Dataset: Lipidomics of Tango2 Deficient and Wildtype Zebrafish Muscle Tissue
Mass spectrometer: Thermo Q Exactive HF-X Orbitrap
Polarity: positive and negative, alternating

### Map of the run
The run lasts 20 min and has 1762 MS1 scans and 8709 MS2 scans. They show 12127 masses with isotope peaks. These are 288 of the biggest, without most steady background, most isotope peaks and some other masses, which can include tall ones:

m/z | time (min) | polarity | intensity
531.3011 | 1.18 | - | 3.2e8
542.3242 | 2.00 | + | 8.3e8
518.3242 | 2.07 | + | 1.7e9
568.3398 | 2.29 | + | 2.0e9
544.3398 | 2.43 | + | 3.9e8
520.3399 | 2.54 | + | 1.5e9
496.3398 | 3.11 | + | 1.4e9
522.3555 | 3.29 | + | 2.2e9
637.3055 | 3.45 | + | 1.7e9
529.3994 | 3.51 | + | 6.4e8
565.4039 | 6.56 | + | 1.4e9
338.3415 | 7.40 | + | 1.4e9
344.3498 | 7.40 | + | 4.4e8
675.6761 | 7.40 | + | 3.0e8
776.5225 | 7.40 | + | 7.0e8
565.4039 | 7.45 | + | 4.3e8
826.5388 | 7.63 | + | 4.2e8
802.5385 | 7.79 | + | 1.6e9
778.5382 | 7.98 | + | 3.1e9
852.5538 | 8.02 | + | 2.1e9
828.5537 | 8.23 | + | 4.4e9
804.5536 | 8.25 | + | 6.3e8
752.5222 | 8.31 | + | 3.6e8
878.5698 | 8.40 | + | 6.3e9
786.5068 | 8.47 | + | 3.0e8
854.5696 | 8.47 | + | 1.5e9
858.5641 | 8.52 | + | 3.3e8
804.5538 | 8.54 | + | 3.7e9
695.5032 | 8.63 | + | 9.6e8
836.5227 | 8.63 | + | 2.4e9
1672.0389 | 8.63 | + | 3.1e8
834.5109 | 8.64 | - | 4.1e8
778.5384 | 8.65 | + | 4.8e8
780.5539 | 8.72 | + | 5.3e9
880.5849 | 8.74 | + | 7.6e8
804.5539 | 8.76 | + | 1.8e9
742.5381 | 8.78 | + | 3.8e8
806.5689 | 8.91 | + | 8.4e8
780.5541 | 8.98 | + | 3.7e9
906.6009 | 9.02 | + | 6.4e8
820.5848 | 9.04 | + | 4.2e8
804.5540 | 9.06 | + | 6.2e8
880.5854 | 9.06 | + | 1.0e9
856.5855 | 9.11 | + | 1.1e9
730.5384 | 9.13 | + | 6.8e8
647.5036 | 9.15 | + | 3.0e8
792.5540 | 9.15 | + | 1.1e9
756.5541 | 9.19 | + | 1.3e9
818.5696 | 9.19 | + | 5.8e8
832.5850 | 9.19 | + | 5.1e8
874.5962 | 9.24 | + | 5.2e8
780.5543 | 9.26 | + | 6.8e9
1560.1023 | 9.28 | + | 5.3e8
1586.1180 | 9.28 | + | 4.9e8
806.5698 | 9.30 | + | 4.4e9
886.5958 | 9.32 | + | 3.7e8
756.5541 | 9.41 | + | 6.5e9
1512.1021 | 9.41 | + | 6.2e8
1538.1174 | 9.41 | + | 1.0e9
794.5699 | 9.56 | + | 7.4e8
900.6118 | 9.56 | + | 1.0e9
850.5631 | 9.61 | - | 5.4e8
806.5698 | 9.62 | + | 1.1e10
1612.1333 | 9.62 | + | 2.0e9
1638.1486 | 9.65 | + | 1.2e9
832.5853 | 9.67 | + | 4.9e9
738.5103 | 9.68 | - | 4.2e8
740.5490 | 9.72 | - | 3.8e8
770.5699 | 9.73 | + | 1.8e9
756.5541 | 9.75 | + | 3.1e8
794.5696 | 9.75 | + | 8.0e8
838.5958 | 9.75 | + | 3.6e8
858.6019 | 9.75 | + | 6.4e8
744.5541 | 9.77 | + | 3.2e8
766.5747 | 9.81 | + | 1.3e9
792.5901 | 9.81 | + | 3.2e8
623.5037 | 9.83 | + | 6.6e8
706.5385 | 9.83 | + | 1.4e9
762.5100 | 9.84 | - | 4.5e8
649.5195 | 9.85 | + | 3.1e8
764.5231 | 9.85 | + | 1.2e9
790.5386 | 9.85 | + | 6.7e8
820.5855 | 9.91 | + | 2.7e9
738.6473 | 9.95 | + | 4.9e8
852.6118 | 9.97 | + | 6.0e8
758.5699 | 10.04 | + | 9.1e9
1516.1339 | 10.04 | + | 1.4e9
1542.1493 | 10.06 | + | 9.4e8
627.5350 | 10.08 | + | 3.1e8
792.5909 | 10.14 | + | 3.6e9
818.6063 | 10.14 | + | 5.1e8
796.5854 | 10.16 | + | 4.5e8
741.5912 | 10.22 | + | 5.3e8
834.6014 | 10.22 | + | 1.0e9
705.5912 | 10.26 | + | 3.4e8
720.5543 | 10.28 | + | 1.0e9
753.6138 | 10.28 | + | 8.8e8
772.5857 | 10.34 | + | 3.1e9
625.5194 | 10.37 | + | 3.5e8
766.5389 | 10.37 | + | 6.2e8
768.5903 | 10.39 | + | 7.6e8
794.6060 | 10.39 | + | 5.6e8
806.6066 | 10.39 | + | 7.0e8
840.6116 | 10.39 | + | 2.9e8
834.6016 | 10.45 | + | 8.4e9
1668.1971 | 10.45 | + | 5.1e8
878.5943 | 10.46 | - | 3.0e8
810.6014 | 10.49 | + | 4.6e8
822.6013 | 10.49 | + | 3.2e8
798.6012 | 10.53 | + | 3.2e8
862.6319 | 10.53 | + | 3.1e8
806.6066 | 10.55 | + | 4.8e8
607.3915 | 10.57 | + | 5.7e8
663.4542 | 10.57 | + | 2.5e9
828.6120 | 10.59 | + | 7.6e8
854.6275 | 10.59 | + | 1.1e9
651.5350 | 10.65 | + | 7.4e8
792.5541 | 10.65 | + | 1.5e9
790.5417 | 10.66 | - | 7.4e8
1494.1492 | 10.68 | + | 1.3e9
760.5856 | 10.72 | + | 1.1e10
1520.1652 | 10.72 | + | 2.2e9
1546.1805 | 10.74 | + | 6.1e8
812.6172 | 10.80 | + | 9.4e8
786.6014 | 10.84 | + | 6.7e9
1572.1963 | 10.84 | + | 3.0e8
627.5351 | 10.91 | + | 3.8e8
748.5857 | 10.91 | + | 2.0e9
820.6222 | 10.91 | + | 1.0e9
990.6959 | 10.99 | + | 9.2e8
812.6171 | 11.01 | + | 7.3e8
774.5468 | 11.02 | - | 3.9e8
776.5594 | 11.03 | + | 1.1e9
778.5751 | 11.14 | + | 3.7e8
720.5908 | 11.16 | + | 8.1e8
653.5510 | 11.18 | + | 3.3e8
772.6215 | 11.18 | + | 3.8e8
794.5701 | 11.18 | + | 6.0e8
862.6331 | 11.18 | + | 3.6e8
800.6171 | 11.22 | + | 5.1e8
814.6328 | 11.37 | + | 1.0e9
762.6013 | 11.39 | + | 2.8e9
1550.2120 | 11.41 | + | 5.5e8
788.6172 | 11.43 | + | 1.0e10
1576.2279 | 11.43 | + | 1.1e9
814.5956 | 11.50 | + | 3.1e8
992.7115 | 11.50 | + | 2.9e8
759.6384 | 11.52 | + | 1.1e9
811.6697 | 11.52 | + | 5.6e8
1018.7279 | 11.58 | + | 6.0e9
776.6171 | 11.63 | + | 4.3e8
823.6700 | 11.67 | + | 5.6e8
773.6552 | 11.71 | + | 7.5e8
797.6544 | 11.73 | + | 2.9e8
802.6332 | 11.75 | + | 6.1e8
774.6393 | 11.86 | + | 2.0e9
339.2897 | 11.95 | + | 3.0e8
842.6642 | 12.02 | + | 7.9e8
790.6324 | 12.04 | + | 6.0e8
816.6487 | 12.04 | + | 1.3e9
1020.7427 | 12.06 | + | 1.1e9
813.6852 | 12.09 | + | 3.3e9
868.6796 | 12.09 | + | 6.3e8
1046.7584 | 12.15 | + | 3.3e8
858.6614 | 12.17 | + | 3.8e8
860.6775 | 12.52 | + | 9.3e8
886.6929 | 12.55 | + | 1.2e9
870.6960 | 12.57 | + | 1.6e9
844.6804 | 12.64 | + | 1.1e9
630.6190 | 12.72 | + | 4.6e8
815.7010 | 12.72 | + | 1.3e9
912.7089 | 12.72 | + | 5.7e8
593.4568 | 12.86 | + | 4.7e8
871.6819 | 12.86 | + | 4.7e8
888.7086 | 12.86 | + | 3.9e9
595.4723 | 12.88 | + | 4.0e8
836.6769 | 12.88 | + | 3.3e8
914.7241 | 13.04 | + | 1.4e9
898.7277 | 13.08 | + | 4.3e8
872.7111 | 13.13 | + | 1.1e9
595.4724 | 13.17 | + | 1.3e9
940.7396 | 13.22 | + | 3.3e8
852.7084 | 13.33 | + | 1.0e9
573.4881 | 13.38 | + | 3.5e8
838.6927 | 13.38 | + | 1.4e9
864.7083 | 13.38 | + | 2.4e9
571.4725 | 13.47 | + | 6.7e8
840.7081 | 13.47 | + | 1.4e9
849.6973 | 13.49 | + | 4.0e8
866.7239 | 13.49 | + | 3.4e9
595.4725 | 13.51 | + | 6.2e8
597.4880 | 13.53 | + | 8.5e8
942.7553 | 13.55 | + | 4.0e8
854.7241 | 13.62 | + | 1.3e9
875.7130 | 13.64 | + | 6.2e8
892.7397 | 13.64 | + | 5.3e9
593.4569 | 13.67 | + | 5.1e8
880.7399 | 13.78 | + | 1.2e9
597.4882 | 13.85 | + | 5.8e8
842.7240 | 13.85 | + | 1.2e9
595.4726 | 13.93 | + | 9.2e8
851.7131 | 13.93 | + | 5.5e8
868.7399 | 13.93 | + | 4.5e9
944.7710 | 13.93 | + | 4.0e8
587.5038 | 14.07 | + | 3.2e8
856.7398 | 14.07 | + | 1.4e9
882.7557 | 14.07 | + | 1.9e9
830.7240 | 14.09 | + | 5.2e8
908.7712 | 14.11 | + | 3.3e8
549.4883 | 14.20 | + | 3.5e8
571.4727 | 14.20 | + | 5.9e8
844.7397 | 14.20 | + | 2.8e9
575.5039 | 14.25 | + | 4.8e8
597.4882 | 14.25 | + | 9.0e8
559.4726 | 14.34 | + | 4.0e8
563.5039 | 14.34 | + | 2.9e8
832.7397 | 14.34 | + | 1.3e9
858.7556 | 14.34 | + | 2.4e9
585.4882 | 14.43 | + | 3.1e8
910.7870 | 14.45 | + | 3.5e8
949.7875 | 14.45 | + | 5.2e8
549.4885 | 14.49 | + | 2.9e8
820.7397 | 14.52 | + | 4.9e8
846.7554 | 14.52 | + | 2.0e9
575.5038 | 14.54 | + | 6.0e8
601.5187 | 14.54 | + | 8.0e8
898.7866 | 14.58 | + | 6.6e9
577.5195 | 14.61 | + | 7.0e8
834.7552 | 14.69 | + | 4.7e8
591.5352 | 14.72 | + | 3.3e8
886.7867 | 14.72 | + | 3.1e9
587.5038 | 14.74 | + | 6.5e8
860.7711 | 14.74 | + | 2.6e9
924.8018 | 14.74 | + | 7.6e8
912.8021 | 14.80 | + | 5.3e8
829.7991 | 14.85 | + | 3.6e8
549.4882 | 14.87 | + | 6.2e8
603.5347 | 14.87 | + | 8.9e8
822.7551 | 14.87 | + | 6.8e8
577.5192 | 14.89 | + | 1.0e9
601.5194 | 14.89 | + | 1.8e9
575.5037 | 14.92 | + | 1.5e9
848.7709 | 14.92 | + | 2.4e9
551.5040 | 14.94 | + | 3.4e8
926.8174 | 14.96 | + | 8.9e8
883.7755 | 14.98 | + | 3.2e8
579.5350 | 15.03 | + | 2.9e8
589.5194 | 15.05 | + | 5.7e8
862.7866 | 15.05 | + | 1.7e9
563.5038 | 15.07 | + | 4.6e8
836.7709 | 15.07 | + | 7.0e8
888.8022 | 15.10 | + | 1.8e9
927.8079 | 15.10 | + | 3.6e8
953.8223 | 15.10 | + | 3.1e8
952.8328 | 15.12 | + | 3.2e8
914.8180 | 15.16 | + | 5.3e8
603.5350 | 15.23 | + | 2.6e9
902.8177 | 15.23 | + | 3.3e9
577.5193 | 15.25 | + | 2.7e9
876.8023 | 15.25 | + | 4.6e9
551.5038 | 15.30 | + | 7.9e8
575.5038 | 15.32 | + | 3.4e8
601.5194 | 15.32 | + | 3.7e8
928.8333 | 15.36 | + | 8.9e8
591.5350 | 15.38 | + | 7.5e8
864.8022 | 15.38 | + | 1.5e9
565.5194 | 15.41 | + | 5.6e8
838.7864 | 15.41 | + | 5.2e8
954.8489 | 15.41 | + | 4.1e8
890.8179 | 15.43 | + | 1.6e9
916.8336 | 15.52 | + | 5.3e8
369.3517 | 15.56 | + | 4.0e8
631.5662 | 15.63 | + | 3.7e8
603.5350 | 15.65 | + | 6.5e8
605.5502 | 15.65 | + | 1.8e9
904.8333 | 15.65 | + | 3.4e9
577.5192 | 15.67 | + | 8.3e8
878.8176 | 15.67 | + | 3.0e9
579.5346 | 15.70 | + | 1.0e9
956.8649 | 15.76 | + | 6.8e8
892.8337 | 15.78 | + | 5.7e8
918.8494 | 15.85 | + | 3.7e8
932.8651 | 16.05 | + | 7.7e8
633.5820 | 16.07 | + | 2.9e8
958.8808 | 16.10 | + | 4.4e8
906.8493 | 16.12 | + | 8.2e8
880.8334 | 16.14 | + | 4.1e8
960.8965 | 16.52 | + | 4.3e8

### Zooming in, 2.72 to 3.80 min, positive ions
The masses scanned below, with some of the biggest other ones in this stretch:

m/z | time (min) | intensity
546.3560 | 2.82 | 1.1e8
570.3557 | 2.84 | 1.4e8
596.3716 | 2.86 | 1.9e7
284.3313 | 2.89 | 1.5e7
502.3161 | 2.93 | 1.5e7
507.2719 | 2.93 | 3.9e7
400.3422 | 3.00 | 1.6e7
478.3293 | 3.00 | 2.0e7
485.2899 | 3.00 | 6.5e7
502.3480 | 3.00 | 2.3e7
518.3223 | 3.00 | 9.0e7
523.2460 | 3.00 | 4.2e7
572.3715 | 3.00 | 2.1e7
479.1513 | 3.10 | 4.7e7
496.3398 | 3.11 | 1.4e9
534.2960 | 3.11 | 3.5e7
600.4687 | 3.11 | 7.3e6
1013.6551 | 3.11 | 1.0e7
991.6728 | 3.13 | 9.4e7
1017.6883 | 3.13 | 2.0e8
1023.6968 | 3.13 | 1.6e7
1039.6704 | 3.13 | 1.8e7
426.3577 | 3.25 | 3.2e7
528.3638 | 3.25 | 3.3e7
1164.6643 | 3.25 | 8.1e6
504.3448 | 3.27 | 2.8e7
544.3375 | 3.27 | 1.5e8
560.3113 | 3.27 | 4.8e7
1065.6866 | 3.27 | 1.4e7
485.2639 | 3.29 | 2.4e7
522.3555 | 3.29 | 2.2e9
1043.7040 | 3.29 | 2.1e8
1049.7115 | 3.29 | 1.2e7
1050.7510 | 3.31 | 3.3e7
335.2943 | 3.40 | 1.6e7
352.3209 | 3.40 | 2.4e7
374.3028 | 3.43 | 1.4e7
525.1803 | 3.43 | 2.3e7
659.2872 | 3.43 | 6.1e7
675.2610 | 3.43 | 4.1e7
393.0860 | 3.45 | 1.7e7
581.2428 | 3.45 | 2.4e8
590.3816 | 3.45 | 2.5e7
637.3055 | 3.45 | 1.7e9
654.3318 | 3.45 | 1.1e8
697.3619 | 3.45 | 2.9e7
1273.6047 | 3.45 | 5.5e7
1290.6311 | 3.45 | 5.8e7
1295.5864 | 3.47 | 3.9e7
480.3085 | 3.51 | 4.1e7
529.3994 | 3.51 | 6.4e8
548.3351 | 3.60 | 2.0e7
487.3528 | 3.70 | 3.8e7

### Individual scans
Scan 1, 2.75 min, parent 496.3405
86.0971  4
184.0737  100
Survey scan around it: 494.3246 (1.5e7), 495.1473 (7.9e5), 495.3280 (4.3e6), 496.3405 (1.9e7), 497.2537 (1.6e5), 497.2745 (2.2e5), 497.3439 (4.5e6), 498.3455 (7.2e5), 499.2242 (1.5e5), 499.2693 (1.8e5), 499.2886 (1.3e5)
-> [M+H]+ of LPC 16:0, C24H50NO7P (rule-based lipid annotation).
Peak assignments: 184.0737 C5H15NO4P+ | 86.0971 C5H12N+

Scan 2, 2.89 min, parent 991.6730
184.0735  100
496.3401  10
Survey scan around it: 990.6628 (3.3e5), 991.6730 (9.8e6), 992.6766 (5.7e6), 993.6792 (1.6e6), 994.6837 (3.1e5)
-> Appears at about the same time as scan 1, and the two masses fit one molecule, C24H50NO7P, as [M+H]+ there and [2M+H]+ here. The ion is then C48H101N2O14P2+.
Peak assignments: 184.0735 C5H15NO4P+

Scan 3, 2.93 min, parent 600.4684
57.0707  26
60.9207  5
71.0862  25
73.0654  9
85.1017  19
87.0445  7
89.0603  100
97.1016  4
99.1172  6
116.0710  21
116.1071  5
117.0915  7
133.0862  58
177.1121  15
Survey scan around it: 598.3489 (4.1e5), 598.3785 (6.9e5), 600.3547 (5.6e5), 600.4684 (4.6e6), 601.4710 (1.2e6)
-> Ion formula C30H66NO10+; adduct and structure open. (p = 1.00). Likely class: Organooxygen compounds.
Peak assignments: 177.1121 C8H17O4+ | 133.0862 C6H13O3+ | 117.0915 C6H13O2+ | 99.1172 C7H15+ | 97.1016 C7H13+ | 89.0603 C4H9O2+ | 87.0445 C4H7O2+ | 85.1017 C6H13+ | 73.0654 C4H9O+ | 71.0862 C5H11+ | 57.0707 C4H9+

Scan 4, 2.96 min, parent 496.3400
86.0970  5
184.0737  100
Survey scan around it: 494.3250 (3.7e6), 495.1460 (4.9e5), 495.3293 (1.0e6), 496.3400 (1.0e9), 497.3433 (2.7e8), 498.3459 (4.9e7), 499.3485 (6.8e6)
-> Ion formula C24H51NO7P+; adduct and structure open. (p = 1.00). Likely class: Glycerophospholipids.
Peak assignments: 184.0737 C5H15NO4P+ | 86.0970 C5H12N+

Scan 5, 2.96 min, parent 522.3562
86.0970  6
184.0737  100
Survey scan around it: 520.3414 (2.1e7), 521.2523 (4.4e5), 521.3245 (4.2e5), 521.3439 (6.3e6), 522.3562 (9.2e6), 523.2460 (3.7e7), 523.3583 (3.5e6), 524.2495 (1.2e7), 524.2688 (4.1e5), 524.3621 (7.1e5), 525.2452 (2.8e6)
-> lysophosphatidylcholine; LPC 18:1; C26H52NO7P; [M+H]+. The chain is known only by its carbons and double bonds.
Peak assignments: 184.0737 C5H15NO4P+ | 86.0970 C5H12N+

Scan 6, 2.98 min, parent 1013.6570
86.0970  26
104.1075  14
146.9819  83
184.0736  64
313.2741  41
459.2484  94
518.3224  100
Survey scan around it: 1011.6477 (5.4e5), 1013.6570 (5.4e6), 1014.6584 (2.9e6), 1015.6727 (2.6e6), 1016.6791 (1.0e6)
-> This mass peaks at the same time as that of scan 1, and the two masses fit one molecule, C24H50NO7P, as [M+H]+ there and [2M+Na]+ here. That would make the ion C48H100N2NaO14P2+.
Peak assignments: 313.2741 C19H37O3+ | 146.9819 C2H5NaO4P+ | 104.1075 C5H14NO+ | 86.0970 C5H12N+

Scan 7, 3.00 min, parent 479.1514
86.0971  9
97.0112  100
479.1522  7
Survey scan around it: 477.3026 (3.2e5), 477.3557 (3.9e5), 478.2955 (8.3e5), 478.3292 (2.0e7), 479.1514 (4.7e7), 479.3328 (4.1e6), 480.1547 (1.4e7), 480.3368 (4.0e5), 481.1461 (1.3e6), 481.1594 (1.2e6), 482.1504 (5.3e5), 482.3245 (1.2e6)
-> Low-mass fragments fit 86.0971 C5H12N+. Ranked ion formulas (unconfirmed): C26H24N4NaO2S+ 0.09. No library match.

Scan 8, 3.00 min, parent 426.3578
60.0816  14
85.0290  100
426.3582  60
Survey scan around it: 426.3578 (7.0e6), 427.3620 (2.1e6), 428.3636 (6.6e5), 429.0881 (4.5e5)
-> Ion formula C25H48NO4+; adduct and structure open. (p = 1.00). Likely class: Fatty Acyls.
Peak assignments: 426.3582 C25H48NO4+ (precursor) | 85.0290 C4H5O2+ | 60.0816 C3H10N+

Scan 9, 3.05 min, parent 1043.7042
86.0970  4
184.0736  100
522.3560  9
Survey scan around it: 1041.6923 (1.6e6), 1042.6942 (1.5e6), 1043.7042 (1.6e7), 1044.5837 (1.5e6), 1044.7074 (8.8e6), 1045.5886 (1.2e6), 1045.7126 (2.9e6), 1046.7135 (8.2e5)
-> Elutes with scan 5, and the two masses fit one molecule, C26H52NO7P, as [M+H]+ there and [2M+H]+ here. The ion is then C52H105N2O14P2+.
Peak assignments: 184.0736 C5H15NO4P+ | 86.0970 C5H12N+

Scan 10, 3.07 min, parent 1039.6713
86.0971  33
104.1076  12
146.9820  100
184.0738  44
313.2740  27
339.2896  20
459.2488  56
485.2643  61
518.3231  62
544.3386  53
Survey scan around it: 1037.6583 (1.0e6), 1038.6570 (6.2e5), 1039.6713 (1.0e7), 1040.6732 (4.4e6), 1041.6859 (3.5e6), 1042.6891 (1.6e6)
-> Best ion formula, uncertain: C52H101N2O14P2+. This ion alone may not settle the call. (p = 0.54).
Peak assignments: 339.2896 C21H39O3+ | 313.2740 C19H37O3+ | 184.0738 C5H15NO4P+ | 104.1076 C5H14NO+ | 86.0971 C5H12N+

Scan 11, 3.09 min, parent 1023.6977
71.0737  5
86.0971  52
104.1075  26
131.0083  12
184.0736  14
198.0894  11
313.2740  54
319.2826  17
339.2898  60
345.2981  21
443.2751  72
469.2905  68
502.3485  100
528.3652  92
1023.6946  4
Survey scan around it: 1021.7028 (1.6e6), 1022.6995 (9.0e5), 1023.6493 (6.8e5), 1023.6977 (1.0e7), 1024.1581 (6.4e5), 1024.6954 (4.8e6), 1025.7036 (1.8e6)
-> Low-mass fragments fit 104.1075 C5H14NO+, 86.0971 C5H12N+. Formula: undetermined. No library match.

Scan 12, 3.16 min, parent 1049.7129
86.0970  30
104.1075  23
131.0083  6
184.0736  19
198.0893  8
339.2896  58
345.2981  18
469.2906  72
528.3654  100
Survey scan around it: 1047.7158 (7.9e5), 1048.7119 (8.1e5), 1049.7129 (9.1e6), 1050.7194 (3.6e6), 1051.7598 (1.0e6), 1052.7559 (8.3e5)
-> Low-mass fragments fit 104.1075 C5H14NO+, 86.0970 C5H12N+. Formula: undetermined. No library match.

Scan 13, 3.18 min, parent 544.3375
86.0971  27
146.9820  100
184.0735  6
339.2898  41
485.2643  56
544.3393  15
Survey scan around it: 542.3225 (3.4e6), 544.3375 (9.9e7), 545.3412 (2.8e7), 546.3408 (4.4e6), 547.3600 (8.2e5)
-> This mass peaks at the same time as that of scan 5, and the two masses fit one molecule, C26H52NO7P, as [M+H]+ there and [M+Na]+ here. Probably LPC 18:1, C26H52NO7P, as [M+Na]+. (p = 0.89).
Peak assignments: 544.3393 C26H52NNaO7P+ (precursor) | 485.2643 C23H43NaO7P+ loss of C3H9N | 146.9820 C2H5NaO4P+ | 86.0971 C5H12N+

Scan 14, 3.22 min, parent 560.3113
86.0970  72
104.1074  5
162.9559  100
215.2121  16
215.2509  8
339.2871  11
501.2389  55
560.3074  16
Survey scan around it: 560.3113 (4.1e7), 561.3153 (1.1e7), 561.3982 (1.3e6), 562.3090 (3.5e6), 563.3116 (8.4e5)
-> This mass peaks at the same time as that of scan 5, and together they fit one molecule, C26H52NO7P, as [M+H]+ there and [M+K]+ here. Probably LPC 18:1, C26H52NO7P, as [M+K]+. (p = 0.82).
Peak assignments: 560.3074 C26H52KNO7P+ (precursor) | 501.2389 C23H43KO7P+ loss of C3H9N | 162.9559 C2H5KO4P+ | 104.1074 C5H14NO+ | 86.0970 C5H12N+

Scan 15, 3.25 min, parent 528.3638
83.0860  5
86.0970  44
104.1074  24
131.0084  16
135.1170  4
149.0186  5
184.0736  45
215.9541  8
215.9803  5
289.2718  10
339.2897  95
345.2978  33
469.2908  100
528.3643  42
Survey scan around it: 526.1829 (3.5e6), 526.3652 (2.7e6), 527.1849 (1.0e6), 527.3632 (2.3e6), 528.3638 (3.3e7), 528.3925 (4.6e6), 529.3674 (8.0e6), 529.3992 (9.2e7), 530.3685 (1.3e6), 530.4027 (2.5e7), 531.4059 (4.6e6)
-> Losses from the precursor: C3H9N to 469.2908. Low-mass fragments fit 104.1074 C5H14NO+, 86.0970 C5H12N+, 83.0860 C6H11+. Formula: undetermined. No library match.

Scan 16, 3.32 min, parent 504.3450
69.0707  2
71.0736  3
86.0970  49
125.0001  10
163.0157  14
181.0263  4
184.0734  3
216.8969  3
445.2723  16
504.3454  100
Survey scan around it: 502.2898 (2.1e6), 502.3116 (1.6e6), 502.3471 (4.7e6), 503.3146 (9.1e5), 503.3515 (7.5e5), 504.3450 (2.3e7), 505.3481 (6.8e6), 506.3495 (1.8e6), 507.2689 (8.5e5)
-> Best ion formula, uncertain: C26H51NO6P+. (p = 0.84). Likely class: Glycerophospholipids.
Peak assignments: 504.3454 C26H51NO6P+ (precursor) | 445.2723 C23H42O6P+ loss of C3H9N | 184.0734 C5H15NO4P+ | 181.0263 C5H10O5P+ | 163.0157 C5H8O4P+ | 125.0001 C2H6O4P+ | 86.0970 C5H12N+ | 69.0707 C5H9+

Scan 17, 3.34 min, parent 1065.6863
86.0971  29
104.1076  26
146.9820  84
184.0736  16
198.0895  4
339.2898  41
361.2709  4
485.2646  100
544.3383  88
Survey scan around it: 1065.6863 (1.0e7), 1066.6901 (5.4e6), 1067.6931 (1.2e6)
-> This mass peaks at the same time as that of scan 5, and together they fit one molecule, C26H52NO7P, as [M+H]+ there and [2M+Na]+ here. So this ion is probably C52H104N2NaO14P2+.
Peak assignments: 361.2709 C18H37N2O5+ | 146.9820 C2H5NaO4P+ | 104.1076 C5H14NO+ | 86.0971 C5H12N+

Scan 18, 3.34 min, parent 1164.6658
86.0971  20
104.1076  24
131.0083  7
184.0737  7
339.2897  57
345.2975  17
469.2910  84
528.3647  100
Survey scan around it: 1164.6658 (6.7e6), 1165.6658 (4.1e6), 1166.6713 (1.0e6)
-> Low-mass fragments fit 104.1076 C5H14NO+, 86.0971 C5H12N+. Formula: undetermined. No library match.

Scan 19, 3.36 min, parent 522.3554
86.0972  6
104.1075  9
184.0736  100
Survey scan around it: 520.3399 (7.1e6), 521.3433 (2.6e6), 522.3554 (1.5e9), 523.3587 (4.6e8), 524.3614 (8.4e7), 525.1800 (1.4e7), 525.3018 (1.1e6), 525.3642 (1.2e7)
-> Lipid: LPC 18:1 (C26H52NO7P, [M+H]+).
Peak assignments: 184.0736 C5H15NO4P+ | 104.1075 C5H14NO+ | 86.0972 C5H12N+

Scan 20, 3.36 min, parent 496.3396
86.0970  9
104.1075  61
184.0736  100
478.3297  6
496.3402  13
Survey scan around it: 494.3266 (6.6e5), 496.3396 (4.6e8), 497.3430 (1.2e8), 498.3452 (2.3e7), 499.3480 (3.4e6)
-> Lipid: LPC 16:0 (C24H50NO7P, [M+H]+). The spectrum gives chain length, not branching or attachment site.
Peak assignments: 496.3402 C24H51NO7P+ (precursor) | 478.3297 C24H49NO6P+ loss of H2O | 184.0736 C5H15NO4P+ | 104.1075 C5H14NO+ | 86.0970 C5H12N+

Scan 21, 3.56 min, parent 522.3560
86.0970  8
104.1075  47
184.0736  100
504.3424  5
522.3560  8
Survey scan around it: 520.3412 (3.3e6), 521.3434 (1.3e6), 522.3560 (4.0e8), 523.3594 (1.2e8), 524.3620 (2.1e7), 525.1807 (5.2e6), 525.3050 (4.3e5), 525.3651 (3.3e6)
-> Level 3: LPC 18:1 | C26H52NO7P | [M+H]+.
Peak assignments: 522.3560 C26H53NO7P+ (precursor) | 184.0736 C5H15NO4P+ | 104.1075 C5H14NO+ | 86.0970 C5H12N+

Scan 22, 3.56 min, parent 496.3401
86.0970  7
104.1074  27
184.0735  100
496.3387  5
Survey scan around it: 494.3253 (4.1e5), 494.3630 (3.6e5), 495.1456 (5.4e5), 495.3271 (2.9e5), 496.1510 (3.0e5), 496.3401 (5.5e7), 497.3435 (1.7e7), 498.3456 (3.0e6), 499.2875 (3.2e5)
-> lysophosphatidylcholine; LPC 16:0; C24H50NO7P; [M+H]+. Branching and the place of the chain on the backbone are not determined.
Peak assignments: 496.3387 C24H51NO7P+ (precursor) | 184.0735 C5H15NO4P+ | 104.1074 C5H14NO+ | 86.0970 C5H12N+

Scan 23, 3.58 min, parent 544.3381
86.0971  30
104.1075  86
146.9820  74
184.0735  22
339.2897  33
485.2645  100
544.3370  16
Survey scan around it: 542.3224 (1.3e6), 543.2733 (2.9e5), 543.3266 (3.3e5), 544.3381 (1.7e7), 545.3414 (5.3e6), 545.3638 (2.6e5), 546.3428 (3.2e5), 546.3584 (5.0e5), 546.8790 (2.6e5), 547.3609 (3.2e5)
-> This mass peaks at the same time as that of scan 5, and the two masses fit one molecule, C26H52NO7P, as [M+H]+ there and [M+Na]+ here. Lipid LPC 18:1 (C26H52NO7P, [M+Na]+), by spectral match. Class: lysophosphatidylcholine.
Peak assignments: 544.3370 C26H52NNaO7P+ (precursor) | 485.2645 C23H43NaO7P+ loss of C3H9N | 146.9820 C2H5NaO4P+ | 104.1075 C5H14NO+ | 86.0971 C5H12N+

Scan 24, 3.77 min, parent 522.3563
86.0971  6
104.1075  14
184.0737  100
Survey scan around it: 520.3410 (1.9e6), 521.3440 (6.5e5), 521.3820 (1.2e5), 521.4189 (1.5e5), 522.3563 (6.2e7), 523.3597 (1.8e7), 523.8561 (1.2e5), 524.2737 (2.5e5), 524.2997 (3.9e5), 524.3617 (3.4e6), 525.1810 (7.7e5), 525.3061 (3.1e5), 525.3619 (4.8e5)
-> Lipid: LPC 18:1 (C26H52NO7P, [M+H]+).
Peak assignments: 184.0737 C5H15NO4P+ | 104.1075 C5H14NO+ | 86.0971 C5H12N+

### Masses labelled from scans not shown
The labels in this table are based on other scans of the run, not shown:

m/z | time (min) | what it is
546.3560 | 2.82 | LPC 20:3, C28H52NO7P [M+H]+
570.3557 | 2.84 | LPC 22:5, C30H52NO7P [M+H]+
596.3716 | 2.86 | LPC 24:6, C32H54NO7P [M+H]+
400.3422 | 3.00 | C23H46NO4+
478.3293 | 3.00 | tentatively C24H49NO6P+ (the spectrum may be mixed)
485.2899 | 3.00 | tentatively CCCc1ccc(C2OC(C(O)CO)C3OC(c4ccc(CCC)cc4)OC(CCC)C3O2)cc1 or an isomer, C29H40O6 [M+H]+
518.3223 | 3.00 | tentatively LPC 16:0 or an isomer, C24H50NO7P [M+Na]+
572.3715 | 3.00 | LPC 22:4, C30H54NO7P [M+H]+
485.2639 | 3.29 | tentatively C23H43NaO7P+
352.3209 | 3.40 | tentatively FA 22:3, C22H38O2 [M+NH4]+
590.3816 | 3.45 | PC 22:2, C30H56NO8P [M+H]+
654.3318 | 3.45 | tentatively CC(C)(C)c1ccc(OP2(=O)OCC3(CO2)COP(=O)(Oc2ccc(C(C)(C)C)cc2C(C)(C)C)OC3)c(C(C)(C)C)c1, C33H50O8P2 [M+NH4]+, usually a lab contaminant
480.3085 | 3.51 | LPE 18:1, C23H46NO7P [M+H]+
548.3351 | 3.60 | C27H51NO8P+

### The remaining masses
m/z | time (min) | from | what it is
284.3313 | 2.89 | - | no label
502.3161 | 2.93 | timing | probably [M+NH4]+ of the molecule that gives 485.2899 (C29H40O6)
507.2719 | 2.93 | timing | probably [M+Na]+ of the molecule that gives 485.2899 (C29H40O6)
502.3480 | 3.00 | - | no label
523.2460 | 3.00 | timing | probably [M+K]+ of the molecule that gives 485.2899 (C29H40O6)
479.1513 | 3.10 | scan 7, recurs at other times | no label (perhaps background, or a peak's tail)
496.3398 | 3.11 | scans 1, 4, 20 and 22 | LPC 16:0, C24H50NO7P [M+H]+
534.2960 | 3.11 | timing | probably [M+K]+ of the molecule that gives 496.3398 (LPC 16:0)
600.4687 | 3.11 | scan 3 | C30H66NO10+
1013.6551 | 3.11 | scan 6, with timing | probably [2M+Na]+ of the molecule that gives 496.3398 (LPC 16:0)
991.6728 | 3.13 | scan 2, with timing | probably [2M+H]+ of the molecule that gives 496.3398 (LPC 16:0)
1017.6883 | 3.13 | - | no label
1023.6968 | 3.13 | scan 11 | no label
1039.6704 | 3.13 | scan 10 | tentatively C52H101N2O14P2+
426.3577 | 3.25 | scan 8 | C25H48NO4+
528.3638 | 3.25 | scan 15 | no label
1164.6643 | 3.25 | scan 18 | no label
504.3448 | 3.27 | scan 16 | tentatively C26H51NO6P+
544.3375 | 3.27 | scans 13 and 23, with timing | probably [M+Na]+ of the molecule that gives 522.3555 (LPC 18:1)
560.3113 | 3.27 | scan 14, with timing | probably [M+K]+ of the molecule that gives 522.3555 (LPC 18:1)
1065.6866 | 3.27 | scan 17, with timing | probably [2M+Na]+ of the molecule that gives 522.3555 (LPC 18:1)
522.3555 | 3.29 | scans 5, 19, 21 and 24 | LPC 18:1, C26H52NO7P [M+H]+
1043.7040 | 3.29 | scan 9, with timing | probably [2M+H]+ of the molecule that gives 522.3555 (LPC 18:1)
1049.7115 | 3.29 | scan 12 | no label
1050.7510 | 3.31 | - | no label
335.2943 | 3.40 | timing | probably [M+H]+ of the molecule that gives 352.3209 (tentatively FA 22:3)
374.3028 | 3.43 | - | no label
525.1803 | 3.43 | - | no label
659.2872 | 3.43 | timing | probably [M+Na]+ of the molecule that gives 654.3318 (C33H50O8P2), usually a lab contaminant
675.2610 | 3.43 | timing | probably [M+K]+ of the molecule that gives 654.3318 (C33H50O8P2), usually a lab contaminant
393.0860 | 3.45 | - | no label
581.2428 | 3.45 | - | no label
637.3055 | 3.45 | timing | probably [M+H]+ of the molecule that gives 654.3318 (C33H50O8P2), usually a lab contaminant
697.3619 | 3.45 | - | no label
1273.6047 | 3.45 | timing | probably [2M+H]+ of the molecule that gives 654.3318 (C33H50O8P2), usually a lab contaminant
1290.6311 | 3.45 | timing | probably [2M+NH4]+ of the molecule that gives 654.3318 (C33H50O8P2), usually a lab contaminant
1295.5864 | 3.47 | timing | probably [2M+Na]+ of the molecule that gives 654.3318 (C33H50O8P2), usually a lab contaminant
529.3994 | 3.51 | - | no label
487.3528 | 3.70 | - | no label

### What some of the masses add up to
- At 3.00 min, 4 masses probably come from one molecule, tentatively CCCc1ccc(C2OC(C(O)CO)C3OC(c4ccc(CCC)cc4)OC(CCC)C3O2)cc1 or an isomer (C29H40O6): 485.2899 [M+H]+, 507.2719 [M+Na]+, 502.3161 [M+NH4]+ and 523.2460 [M+K]+.
- At 3.11 min, 4 masses probably come from one molecule, LPC 16:0 (C24H50NO7P): 496.3398 [M+H]+, 534.2960 [M+K]+, 991.6728 [2M+H]+ and 1013.6551 [2M+Na]+.
- At 3.29 min, 5 masses probably come from one molecule, LPC 18:1 (C26H52NO7P): 522.3555 [M+H]+, 544.3375 [M+Na]+, 560.3113 [M+K]+, 1043.7040 [2M+H]+ and 1065.6866 [2M+Na]+.
- At 3.40 min, 2 masses probably come from one molecule, tentatively FA 22:3 (C22H38O2): 352.3209 [M+NH4]+ and 335.2943 [M+H]+.
- At 3.45 min, 7 masses probably come from one molecule, tentatively CC(C)(C)c1ccc(OP2(=O)OCC3(CO2)COP(=O)(Oc2ccc(C(C)(C)C)cc2C(C)(C)C)OC3)c(C(C)(C)C)c1 (C33H50O8P2), usually a lab contaminant: 654.3318 [M+NH4]+, 637.3055 [M+H]+, 659.2872 [M+Na]+, 675.2610 [M+K]+, 1273.6047 [2M+H]+, 1295.5864 [2M+Na]+ and 1290.6311 [2M+NH4]+.